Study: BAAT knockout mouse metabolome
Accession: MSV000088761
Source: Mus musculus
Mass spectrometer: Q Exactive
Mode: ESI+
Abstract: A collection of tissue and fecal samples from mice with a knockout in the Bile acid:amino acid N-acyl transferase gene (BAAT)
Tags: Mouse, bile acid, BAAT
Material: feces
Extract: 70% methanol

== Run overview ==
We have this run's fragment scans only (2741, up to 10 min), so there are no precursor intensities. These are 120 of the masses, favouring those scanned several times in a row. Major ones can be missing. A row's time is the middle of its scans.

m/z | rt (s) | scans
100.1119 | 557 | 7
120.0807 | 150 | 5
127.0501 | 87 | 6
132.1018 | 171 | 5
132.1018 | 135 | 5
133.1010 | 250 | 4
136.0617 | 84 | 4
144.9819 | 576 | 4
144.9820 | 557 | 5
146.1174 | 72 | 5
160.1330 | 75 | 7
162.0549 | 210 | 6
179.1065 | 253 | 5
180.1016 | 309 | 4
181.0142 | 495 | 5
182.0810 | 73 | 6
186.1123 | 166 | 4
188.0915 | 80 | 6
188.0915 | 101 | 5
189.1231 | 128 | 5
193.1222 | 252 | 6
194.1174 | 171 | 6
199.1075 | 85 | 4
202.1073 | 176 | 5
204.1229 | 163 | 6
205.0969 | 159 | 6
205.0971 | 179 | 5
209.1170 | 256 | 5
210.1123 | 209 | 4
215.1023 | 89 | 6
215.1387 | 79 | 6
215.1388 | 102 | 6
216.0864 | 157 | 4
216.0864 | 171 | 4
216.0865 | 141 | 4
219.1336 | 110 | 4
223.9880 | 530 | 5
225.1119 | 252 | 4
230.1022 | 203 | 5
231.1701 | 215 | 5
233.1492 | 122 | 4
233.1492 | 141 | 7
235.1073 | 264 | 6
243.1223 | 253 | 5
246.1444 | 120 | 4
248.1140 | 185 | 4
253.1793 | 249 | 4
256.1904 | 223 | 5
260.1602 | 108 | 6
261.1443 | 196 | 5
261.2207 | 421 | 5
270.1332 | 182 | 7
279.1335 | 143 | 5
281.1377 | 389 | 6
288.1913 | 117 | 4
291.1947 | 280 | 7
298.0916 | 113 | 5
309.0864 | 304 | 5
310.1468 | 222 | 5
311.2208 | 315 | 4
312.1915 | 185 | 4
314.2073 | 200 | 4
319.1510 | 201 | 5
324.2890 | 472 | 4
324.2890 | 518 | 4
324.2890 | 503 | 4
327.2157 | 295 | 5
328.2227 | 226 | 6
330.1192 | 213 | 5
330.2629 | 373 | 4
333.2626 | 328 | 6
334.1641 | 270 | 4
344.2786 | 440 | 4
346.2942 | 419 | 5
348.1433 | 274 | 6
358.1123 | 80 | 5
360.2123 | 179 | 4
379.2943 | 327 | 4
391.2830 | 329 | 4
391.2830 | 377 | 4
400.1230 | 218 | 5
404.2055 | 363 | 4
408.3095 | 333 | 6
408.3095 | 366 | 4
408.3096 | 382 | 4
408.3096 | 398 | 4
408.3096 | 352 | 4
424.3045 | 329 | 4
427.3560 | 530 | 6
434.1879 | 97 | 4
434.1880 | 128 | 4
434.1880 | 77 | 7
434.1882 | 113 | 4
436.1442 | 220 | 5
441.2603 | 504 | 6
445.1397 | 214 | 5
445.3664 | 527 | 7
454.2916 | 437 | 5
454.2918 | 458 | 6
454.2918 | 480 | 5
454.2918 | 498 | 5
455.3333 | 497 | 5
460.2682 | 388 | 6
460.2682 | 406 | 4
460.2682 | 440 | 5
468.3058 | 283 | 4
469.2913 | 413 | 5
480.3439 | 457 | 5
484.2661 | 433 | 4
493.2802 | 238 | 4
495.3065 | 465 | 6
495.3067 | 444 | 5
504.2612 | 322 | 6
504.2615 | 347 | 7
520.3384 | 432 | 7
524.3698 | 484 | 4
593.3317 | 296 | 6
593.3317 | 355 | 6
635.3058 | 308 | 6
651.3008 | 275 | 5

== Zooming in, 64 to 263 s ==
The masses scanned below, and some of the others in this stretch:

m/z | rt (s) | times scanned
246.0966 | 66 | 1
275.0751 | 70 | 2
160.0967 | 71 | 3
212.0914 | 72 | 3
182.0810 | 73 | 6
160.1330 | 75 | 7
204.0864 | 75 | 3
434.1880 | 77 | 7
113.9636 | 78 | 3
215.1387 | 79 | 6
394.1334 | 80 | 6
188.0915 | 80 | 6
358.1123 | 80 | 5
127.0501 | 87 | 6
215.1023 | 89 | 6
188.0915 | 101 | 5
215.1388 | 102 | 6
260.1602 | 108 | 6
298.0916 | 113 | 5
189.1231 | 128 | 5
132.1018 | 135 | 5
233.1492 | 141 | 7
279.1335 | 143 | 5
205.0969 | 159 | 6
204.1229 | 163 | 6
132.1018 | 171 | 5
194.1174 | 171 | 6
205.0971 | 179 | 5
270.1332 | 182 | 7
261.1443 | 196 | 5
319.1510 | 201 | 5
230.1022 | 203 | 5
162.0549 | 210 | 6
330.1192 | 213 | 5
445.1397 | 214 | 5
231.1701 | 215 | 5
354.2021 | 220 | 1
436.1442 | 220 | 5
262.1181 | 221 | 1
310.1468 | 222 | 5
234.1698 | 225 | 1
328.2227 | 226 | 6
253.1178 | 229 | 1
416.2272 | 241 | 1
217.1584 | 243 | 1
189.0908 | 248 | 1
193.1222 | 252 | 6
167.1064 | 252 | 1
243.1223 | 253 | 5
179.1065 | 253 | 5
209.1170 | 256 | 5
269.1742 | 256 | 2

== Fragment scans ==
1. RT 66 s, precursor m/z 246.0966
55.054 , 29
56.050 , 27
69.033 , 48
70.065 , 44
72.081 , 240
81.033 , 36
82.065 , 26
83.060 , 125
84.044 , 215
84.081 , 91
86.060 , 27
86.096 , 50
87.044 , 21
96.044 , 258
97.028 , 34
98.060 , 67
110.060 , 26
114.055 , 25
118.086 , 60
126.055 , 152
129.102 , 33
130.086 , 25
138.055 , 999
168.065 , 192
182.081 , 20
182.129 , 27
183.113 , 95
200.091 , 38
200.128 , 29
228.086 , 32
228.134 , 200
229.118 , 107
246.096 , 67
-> Tentative composition C10H16NO6+.

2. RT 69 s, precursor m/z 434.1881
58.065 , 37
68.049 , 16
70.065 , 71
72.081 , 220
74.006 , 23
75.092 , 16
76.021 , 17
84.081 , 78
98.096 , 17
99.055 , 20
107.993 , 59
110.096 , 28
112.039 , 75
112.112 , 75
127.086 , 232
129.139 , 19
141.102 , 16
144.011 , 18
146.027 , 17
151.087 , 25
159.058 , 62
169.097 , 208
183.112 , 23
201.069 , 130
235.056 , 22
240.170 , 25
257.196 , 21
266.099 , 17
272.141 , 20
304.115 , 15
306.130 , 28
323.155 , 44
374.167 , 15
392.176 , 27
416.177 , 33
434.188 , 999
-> Losses from the precursor: H2O to 416.177. Fragment formulas: 169.097 C8H13N2O2+, 127.086 C6H11N2O+, 72.081 C4H10N+. C17H32N5O4S2+; most likely C17H31N5O4S2 as [M+H]+. No structure assigned. Class: Carboxylic acids and derivatives.

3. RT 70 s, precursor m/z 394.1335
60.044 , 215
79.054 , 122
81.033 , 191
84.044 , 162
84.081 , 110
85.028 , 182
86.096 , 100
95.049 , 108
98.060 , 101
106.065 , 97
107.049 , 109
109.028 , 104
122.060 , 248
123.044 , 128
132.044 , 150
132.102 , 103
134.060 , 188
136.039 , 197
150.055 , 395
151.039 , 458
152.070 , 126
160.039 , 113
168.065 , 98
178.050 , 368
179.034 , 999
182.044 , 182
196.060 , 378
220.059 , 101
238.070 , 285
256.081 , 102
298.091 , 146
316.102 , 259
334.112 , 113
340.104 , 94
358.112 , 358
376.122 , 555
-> Losses from the precursor: 2 H2O to 358.112, C2H4O2 to 334.112. Tentatively CC(=O)NC1C(O)CC(O)(C(=O)O)OC1C(OC(C)=O)C(O)COC(C)=O or a related isomer (C15H23NO11, [M+H]+).
Chance of each structure for C15H23NO11 [M+H]+: 20% CC(=O)NC1C(O)CC(O)(C(=O)O)OC1C(OC(C)=O)C(O)COC(C)=O; 14% CC(=O)NC1C(O)CC(O)(C(=O)O)OC1C(O)C(COC(C)=O)OC(C)=O; 6% CC(=O)NC(C(O)CC(=O)C(=O)O)C(O)C(OC(C)=O)C(O)COC(C)=O; 4% CC(=O)NC(C(O)CC(=O)C(=O)O)C(O)C(O)C(COC(C)=O)OC(C)=O; 56% other

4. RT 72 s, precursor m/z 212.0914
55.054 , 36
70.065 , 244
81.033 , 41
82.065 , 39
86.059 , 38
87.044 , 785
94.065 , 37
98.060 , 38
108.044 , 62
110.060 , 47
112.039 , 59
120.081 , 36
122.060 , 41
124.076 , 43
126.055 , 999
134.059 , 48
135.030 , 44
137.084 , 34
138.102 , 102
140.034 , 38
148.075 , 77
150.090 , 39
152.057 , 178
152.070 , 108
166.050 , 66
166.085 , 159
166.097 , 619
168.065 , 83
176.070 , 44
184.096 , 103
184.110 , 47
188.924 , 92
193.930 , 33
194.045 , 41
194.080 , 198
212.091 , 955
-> Losses from the precursor: H2O to 194.080, CO to 184.096, CH2O2 to 166.085, C2H4O2 to 152.070. C10H14NO4+; most likely C10H13NO4 as [M+H]+. No structure assigned.

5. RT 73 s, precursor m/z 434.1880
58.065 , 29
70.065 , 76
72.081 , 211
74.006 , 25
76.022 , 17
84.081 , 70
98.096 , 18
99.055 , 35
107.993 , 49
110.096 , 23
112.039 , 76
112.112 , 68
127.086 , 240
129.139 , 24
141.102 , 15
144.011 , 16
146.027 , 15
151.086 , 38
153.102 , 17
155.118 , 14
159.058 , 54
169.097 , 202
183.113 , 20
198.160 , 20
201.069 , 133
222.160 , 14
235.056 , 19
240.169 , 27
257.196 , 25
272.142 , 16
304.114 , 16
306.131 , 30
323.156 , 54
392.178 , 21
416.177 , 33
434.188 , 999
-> Losses from the precursor: H2O to 416.177. Assigned product ions: 127.086 C6H11N2O+, 72.081 C4H10N+. C17H32N5O4S2+; most likely C17H31N5O4S2 as [M+H]+. No structure assigned. Class: Carboxylic acids and derivatives.

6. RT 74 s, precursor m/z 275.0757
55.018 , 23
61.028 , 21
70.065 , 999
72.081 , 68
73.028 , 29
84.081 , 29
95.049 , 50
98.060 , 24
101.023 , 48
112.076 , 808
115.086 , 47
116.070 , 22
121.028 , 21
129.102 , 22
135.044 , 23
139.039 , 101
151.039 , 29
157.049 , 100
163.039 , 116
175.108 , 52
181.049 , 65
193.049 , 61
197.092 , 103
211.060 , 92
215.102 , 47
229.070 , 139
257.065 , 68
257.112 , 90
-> Losses from the precursor: CH2O2 to 229.070. Tentative composition C10H12N4NaO4+. This scan alone may not settle the call.
Chance of each structure for C10H12N4O4 [M+Na]+: 32% Deoxyinosine, O=c1[nH]cnc2c1ncn2C1CC(O)C(CO)O1; 68% other

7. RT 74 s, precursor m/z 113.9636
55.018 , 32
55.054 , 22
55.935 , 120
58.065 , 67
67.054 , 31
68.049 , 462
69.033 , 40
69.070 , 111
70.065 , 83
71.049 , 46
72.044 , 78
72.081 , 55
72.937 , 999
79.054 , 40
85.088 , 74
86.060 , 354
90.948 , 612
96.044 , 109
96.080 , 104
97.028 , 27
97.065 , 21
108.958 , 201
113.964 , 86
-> Reads as iron adduct ion (FeC2H4NO+).

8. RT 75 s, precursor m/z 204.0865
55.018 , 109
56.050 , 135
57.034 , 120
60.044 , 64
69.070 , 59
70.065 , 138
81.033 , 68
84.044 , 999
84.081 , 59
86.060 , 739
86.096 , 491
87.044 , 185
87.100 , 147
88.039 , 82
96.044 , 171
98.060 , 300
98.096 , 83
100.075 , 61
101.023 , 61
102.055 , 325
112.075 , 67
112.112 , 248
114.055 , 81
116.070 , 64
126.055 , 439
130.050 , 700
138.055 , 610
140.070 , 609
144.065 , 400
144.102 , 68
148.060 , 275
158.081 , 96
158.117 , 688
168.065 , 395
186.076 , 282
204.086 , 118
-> Losses from the precursor: H2O to 186.076, 2 H2O to 168.065, C2H4O2 to 144.065, CH2O2 + H2O to 140.070. Tentatively 2-(propanoylamino)pentanedioic acid, CCC(=O)NC(CCC(=O)O)C(=O)O or a related isomer (C8H13NO5, [M+H]+). Class: Carboxylic acids and derivatives.
Chance of each structure for C8H13NO5 [M+H]+: 40% 2-(propanoylamino)pentanedioic acid, CCC(=O)NC(CCC(=O)O)C(=O)O; 60% other

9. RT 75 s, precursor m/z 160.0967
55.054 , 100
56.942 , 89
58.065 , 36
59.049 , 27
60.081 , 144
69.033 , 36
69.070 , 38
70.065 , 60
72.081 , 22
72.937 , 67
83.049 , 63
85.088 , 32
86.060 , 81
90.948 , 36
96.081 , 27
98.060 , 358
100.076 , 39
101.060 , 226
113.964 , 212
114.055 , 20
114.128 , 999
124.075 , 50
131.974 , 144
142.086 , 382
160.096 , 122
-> Losses from the precursor: H2O to 142.086. C7H14NO3+; most likely C7H13NO3 as [M+H]+. No structure assigned.

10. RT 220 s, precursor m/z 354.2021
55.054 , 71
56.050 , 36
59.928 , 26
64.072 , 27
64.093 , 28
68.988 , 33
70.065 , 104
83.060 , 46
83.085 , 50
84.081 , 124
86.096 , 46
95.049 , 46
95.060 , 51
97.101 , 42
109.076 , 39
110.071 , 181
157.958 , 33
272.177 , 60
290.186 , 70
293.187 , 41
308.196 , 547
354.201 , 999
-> C17H28N3O5+; most likely C17H27N3O5 as [M+H]+. No structure assigned.
Chance of each structure for C17H27N3O5 [M+H]+: 18% O=C(O)CCCCCCCCCC(=O)NC(Cc1cnc[nH]1)C(=O)O (in silico); 10% CCCCCC1OC(O)CC1n1cnc(CC(NC(C)=O)C(=O)O)c1; 72% other

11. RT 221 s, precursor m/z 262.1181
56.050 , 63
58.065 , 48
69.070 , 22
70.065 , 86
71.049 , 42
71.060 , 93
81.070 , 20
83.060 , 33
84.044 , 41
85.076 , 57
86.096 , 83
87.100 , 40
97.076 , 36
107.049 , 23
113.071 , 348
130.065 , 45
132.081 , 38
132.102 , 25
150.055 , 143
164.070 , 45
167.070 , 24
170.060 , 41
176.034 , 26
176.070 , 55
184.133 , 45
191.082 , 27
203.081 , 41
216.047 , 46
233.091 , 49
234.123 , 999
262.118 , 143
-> C13H16N3O3+; most likely C13H15N3O3 as [M+H]+. No structure assigned. Class: Azolidines.

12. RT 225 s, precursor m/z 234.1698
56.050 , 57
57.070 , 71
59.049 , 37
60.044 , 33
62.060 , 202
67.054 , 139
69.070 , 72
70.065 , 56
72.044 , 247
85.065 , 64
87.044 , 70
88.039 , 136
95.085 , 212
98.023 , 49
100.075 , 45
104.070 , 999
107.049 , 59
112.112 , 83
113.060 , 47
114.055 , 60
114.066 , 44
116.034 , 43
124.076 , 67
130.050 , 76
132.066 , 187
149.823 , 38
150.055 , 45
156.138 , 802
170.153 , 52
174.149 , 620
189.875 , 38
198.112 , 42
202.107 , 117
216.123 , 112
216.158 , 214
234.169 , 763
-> Composition C11H24NO4+; not identified further.

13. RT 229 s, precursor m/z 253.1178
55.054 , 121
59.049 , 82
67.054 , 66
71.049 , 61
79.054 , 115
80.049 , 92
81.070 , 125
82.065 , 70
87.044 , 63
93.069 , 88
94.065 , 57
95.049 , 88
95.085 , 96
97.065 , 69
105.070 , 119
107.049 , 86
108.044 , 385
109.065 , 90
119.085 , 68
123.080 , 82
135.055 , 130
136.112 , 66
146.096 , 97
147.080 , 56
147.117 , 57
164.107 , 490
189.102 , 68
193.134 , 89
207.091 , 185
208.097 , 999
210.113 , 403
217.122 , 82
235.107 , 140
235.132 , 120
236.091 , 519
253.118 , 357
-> Assigned ions: 236.091 C12H14NO4+, 208.097 C11H14NO3+. Composition C12H17N2O4+; not identified further.

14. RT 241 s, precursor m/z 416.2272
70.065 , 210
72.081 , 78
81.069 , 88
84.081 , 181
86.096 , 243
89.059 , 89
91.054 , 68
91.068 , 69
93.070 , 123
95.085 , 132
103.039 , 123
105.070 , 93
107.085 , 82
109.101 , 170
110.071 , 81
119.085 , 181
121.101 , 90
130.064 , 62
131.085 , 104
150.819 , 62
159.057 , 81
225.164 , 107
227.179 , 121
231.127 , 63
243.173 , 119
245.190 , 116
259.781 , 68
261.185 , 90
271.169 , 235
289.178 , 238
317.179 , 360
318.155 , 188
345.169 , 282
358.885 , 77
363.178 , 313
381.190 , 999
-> Fragments: 381.190 C20H29O7+, 363.178 C20H27O6+, 345.169 C20H25O5+. Composition C20H34NO8+; not identified further. Class: Carboxylic acids and derivatives.

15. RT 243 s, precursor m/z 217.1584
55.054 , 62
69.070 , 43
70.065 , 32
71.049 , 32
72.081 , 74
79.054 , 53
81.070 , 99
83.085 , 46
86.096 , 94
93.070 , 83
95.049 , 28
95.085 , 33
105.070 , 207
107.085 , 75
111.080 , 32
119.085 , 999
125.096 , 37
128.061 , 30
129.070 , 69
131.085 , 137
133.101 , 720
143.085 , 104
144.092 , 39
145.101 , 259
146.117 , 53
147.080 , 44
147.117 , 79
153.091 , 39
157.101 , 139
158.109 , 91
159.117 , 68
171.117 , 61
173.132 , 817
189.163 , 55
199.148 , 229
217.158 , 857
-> Fragment formulas: 173.132 C13H17+, 133.101 C10H13+, 119.085 C9H11+. Composition C15H21O+; not identified further.

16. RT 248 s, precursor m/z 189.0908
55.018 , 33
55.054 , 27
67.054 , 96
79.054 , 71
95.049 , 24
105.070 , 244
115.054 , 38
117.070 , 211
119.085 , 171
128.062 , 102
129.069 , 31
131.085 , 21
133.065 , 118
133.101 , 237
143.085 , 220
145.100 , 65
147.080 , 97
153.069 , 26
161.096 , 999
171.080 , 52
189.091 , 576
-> Composition C12H13O2+; not identified further.

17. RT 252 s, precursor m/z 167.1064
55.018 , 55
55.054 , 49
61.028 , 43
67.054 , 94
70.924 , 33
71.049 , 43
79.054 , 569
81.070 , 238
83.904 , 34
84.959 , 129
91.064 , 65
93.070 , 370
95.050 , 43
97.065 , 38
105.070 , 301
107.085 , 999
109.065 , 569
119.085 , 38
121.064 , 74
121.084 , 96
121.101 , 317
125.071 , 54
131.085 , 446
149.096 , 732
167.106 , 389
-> Composition C10H15O2+; not identified further.

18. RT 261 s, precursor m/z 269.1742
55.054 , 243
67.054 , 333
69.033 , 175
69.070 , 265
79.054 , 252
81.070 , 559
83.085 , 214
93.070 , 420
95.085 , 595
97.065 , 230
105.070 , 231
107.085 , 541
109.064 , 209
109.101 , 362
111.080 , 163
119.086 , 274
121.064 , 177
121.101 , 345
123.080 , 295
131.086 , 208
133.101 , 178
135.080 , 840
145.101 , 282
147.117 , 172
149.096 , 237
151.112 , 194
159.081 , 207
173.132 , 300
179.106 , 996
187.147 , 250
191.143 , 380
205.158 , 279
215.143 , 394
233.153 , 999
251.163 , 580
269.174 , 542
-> Peaks explained: 251.163 C15H23O3+, 233.153 C15H21O2+, 179.106 C11H15O2+, 135.080 C9H11O+, 95.085 C7H11+, 81.070 C6H9+. C15H25O4+; most likely C15H24O4 as [M+H]+. No structure assigned.
Chance of each structure for C15H24O4 [M+H]+: 10% Deoxydihydro-artemisinin, CC1CCC2C(C)C(O)OC3OC4(C)CCC1C32O4; 3% CC1CCC2C(C)COC3OC4(C)CCC1C32OO4; 87% other

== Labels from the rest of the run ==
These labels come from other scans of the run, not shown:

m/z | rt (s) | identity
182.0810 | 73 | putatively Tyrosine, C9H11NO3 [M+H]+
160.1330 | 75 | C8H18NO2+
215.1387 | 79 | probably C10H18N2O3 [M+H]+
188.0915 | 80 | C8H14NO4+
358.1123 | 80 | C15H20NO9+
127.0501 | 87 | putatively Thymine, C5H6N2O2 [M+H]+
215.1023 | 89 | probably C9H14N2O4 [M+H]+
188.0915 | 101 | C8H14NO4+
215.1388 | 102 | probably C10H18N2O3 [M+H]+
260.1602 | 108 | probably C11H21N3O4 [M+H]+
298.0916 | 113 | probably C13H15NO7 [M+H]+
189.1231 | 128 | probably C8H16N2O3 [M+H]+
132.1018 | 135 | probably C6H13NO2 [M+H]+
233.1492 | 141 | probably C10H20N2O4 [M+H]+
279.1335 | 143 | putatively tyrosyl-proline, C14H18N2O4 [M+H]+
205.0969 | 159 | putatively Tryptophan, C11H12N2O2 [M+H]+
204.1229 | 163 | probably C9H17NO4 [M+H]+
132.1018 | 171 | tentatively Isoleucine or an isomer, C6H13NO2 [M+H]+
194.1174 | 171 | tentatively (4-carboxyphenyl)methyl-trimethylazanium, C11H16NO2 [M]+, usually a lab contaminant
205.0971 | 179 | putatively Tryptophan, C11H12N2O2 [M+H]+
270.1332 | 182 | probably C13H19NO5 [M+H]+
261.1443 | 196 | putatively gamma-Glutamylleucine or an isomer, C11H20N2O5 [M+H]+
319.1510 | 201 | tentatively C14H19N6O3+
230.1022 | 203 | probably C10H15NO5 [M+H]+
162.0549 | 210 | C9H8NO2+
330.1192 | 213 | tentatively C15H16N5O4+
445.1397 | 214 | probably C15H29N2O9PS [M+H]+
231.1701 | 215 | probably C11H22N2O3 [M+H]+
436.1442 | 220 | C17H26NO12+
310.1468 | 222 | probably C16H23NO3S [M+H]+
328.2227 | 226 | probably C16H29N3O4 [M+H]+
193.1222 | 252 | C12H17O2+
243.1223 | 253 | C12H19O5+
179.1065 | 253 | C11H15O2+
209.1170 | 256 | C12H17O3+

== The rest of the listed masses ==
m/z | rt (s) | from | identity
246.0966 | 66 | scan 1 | tentatively C10H16NO6+
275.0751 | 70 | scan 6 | tentatively C10H12N4NaO4+
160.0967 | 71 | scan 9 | probably C7H13NO3 [M+H]+
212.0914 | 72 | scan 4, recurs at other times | probably C10H13NO4 [M+H]+ (perhaps background, or a peak's tail)
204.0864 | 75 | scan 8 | tentatively 2-(propanoylamino)pentanedioic acid or an isomer, C8H13NO5 [M+H]+
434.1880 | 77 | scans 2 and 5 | probably C17H31N5O4S2 [M+H]+
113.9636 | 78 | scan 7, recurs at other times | probably an iron adduct ion (perhaps background, or a peak's tail)
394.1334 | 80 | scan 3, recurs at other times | tentatively CC(=O)NC1C(O)CC(O)(C(=O)O)OC1C(OC(C)=O)C(O)COC(C)=O or an isomer, C15H23NO11 [M+H]+ (perhaps background, or a peak's tail)
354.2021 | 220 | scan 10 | probably C17H27N3O5 [M+H]+
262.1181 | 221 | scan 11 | probably C13H15N3O3 [M+H]+
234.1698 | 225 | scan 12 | C11H24NO4+
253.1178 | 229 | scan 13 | C12H17N2O4+
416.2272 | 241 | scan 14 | C20H34NO8+
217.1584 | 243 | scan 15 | C15H21O+
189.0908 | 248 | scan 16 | C12H13O2+
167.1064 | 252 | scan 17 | C10H15O2+
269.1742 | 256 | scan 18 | probably C15H24O4 [M+H]+